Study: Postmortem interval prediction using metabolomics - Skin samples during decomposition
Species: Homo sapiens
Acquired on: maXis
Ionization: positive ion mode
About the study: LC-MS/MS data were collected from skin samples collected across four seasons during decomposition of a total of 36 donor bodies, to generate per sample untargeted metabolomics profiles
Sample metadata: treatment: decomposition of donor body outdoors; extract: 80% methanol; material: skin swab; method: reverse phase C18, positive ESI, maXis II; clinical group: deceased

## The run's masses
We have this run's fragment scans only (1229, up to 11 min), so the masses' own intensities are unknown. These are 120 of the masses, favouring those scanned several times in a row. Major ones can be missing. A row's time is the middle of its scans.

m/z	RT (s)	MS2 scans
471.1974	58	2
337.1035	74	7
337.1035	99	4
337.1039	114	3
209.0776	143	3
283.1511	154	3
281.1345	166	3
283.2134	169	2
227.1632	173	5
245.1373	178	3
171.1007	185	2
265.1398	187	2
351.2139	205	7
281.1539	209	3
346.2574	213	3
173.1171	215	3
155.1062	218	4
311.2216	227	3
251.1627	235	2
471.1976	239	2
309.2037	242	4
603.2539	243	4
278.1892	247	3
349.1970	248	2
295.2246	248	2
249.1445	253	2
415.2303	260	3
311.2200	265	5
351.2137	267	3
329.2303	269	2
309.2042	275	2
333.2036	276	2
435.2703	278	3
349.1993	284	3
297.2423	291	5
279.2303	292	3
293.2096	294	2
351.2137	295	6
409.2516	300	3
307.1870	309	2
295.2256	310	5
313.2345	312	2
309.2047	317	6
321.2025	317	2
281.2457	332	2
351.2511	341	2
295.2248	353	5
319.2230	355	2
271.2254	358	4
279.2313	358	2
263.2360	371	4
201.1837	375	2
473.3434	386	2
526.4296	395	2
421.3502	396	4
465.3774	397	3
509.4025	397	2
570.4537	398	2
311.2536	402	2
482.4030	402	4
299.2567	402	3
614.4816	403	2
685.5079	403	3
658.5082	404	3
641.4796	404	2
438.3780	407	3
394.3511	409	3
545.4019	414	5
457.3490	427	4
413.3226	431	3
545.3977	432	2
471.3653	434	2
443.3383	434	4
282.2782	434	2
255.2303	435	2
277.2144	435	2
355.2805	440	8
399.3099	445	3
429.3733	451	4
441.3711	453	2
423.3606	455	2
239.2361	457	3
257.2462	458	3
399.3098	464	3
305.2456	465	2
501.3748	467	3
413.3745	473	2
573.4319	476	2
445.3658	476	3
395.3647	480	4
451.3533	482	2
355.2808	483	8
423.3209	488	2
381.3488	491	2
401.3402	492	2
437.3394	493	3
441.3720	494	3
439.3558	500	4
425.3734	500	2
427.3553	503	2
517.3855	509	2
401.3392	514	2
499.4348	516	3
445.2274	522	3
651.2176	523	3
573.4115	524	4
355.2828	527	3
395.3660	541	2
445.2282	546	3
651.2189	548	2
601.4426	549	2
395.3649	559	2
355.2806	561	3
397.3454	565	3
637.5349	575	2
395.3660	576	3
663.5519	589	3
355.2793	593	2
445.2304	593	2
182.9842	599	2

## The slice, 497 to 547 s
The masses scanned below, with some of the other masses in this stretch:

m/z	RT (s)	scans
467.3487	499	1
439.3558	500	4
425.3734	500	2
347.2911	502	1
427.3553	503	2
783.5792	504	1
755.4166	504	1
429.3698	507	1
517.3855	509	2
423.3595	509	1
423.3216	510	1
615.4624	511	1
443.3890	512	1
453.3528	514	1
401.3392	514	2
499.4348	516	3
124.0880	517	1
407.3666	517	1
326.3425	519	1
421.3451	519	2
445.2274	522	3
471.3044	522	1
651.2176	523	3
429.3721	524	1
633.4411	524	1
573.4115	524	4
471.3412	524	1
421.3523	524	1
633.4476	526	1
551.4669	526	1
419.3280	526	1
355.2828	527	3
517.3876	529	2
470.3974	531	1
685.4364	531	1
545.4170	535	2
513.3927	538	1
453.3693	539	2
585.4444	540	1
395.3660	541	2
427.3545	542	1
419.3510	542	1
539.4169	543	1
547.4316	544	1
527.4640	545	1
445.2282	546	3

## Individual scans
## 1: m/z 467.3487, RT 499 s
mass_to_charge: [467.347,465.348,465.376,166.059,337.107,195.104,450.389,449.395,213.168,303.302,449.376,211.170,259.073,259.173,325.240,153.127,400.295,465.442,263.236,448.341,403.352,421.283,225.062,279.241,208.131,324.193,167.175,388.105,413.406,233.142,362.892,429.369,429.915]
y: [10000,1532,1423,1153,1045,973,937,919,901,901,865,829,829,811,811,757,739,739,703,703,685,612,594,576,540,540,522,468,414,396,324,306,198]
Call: Best ion formula, uncertain: C29H48NaO3+. This ion alone may not settle the call.

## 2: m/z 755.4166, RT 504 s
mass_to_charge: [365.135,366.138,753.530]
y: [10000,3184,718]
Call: Not annotated.

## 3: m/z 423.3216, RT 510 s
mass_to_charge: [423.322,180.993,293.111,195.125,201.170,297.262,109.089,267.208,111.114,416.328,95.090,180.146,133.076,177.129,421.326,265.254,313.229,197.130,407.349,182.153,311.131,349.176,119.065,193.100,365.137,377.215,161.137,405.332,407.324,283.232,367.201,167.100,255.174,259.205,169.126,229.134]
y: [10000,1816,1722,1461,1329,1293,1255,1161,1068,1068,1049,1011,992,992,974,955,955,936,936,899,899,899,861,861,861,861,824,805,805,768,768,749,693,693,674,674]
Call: Best ion formula, uncertain: C27H44NaO2+. This ion alone may not settle the call.

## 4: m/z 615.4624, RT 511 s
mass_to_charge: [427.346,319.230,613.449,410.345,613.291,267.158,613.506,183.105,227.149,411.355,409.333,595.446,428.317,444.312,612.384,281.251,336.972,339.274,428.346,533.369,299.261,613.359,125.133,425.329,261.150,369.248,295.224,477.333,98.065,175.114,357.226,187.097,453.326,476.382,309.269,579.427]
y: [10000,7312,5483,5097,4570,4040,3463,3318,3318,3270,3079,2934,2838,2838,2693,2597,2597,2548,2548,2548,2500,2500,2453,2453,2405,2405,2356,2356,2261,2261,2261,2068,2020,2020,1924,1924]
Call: Best ion formula, uncertain: C36H64NaO6+. This ion alone may not settle the call.

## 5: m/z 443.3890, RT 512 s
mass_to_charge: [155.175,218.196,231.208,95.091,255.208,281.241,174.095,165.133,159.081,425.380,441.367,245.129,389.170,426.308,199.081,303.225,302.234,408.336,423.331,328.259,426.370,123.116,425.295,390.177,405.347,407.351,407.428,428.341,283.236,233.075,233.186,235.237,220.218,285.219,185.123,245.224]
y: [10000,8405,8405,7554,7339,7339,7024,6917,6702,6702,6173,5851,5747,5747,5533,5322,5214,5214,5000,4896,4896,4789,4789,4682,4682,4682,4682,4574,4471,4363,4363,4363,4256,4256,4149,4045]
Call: Neutral losses: H2O to 425.380. Best ion formula, uncertain: C30H51O2+. A better scan would help confirm this. Some main peaks are unassigned, so the spectrum may be mixed.

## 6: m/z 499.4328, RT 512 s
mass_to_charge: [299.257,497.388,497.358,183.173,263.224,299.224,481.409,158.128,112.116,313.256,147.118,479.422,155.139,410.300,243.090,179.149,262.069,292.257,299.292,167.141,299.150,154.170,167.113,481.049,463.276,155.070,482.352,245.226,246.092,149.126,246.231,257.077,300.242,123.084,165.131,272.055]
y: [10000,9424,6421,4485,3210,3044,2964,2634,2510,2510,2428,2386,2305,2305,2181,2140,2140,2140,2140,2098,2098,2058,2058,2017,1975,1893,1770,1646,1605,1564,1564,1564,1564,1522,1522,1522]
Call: Best ion formula, uncertain: C30H59O5+. A better scan would help confirm this. Some main peaks are unassigned, so the spectrum may be mixed.

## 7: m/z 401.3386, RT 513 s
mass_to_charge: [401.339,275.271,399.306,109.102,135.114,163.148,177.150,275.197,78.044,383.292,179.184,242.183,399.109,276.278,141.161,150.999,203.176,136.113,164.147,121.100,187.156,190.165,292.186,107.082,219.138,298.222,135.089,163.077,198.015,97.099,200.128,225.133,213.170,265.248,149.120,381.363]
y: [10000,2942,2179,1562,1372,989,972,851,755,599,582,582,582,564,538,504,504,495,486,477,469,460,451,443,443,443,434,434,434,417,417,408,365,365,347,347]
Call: Best ion formula, uncertain: C27H45O2+. A better scan would help confirm this.

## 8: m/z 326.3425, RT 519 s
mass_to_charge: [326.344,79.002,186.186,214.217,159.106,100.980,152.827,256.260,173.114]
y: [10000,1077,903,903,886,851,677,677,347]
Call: Best ion formula, uncertain: C21H44NO+. A better scan would help confirm this.

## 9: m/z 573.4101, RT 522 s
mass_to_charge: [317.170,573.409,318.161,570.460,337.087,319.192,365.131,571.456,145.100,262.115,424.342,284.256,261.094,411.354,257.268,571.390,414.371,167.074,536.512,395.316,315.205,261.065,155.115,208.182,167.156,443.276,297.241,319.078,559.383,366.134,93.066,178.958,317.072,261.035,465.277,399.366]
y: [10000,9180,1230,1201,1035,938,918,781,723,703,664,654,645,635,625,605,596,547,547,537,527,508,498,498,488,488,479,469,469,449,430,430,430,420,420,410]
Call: Ion C33H58NaO6+, likely [M+Na]+ of C33H58O6; structure open. A better scan would help confirm this. (p = 0.82)

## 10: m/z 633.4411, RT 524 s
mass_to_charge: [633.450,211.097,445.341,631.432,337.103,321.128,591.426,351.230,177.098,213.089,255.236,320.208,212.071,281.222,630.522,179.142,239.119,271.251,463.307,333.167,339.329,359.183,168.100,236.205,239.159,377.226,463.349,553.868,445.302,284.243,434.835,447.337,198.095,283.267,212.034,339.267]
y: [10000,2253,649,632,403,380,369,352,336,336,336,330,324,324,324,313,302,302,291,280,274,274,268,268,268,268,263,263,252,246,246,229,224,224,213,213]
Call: Best ion formula, uncertain: C39H62NaO5+. This ion alone may not settle the call.

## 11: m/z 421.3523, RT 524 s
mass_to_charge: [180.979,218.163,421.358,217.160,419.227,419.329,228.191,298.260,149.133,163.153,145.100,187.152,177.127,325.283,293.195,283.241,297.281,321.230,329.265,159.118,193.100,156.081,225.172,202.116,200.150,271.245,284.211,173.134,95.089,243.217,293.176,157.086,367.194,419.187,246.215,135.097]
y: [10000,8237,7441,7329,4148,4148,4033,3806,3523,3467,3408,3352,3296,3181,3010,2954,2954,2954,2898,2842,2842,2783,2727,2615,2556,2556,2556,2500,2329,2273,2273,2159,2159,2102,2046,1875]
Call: Best ion formula, uncertain: C23H49O6+. The call may need more than this one scan. Some main peaks are unassigned, so the spectrum may be mixed.

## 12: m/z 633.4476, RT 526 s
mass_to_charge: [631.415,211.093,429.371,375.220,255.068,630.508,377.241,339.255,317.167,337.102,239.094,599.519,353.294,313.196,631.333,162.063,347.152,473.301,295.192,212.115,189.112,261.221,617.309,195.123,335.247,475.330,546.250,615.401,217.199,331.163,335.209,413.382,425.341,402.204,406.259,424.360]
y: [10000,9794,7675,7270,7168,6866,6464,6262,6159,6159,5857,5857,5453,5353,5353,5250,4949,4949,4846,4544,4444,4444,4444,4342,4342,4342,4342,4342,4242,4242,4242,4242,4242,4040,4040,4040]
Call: Best ion formula, uncertain: C39H62NaO5+. This ion alone may not settle the call.

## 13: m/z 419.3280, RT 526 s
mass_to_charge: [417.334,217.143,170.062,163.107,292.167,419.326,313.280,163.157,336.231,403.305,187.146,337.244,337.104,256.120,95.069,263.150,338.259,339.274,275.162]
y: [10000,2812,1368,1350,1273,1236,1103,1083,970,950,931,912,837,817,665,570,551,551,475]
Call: Best ion formula, uncertain: C28H44NaO+. This ion alone may not settle the call. Some main peaks are unassigned, so the spectrum may be mixed.

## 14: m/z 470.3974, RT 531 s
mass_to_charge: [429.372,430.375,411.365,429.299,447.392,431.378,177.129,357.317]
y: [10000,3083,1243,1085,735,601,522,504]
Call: Best ion formula, uncertain: C31H52NO2+. This ion alone may not settle the call. (p = 0.79)

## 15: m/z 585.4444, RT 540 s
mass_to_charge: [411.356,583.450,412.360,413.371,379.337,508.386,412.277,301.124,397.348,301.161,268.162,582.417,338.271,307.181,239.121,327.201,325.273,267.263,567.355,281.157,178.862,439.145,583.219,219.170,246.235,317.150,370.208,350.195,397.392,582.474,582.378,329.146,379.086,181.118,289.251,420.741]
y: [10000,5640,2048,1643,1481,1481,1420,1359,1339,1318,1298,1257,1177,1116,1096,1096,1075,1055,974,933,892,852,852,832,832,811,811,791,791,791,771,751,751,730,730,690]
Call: Best ion formula, uncertain: C35H62NaO5+. This ion alone may not settle the call.

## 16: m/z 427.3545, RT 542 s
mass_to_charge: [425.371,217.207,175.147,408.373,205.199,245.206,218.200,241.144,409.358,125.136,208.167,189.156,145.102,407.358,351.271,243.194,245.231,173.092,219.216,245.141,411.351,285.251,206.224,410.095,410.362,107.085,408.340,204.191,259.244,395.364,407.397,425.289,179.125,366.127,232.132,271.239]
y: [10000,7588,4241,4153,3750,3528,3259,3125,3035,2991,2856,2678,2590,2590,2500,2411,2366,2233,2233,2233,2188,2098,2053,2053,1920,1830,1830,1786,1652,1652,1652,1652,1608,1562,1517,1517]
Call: Best ion formula, uncertain: C29H47O2+. A better scan would help confirm this. Some main peaks are unassigned, so the spectrum may be mixed.

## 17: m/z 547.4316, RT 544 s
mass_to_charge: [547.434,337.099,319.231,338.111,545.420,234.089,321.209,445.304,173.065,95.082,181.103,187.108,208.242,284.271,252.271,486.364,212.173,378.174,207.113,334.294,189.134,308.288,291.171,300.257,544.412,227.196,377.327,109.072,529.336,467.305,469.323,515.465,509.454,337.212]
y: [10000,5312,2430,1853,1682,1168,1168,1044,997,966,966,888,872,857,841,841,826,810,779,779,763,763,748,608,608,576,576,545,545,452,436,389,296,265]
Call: Best ion formula, uncertain: C32H60NaO5+. This ion alone may not settle the call.

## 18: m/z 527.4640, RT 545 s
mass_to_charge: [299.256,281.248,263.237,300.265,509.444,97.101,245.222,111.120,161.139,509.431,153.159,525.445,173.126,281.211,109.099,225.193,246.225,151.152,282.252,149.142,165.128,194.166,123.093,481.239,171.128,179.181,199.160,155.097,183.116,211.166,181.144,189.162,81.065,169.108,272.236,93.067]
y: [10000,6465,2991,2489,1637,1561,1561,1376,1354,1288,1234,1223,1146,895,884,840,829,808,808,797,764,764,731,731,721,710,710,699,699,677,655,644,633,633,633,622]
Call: Assigned product ions: 299.256 C18H35O3+, 281.248 C18H33O2+, 263.237 C18H31O+. Best ion formula, uncertain: C32H63O5+.

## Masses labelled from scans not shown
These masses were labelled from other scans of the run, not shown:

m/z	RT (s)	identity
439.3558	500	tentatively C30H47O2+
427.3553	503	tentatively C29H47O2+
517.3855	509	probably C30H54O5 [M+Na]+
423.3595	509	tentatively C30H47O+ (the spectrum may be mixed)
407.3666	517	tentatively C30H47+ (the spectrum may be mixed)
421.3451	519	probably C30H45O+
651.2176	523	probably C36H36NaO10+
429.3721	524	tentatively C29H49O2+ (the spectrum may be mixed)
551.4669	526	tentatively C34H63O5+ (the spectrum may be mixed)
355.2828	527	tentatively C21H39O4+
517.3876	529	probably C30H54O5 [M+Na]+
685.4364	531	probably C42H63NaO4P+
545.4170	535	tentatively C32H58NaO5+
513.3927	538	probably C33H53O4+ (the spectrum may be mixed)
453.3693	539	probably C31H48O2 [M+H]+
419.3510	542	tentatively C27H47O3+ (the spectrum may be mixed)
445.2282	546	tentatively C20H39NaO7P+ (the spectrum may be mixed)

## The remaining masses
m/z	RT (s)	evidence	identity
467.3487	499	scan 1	tentatively C29H48NaO3+
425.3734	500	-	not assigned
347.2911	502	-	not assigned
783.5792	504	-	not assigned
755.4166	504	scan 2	not assigned
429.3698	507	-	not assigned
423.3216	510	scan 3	tentatively C27H44NaO2+
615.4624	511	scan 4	tentatively C36H64NaO6+
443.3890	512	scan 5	tentatively C30H51O2+ (the spectrum may be mixed)
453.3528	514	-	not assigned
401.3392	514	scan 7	tentatively C27H45O2+
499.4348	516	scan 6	tentatively C30H59O5+ (the spectrum may be mixed)
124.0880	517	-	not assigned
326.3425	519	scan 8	tentatively C21H44NO+
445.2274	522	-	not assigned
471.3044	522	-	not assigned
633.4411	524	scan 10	tentatively C39H62NaO5+
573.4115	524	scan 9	probably C33H58O6 [M+Na]+
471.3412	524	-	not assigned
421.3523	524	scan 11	tentatively C23H49O6+ (the spectrum may be mixed)
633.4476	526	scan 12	tentatively C39H62NaO5+
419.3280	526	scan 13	tentatively C28H44NaO+ (the spectrum may be mixed)
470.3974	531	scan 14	tentatively C31H52NO2+
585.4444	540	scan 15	tentatively C35H62NaO5+
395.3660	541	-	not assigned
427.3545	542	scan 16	tentatively C29H47O2+ (the spectrum may be mixed)
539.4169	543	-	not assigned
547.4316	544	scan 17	tentatively C32H60NaO5+
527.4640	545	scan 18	tentatively C32H63O5+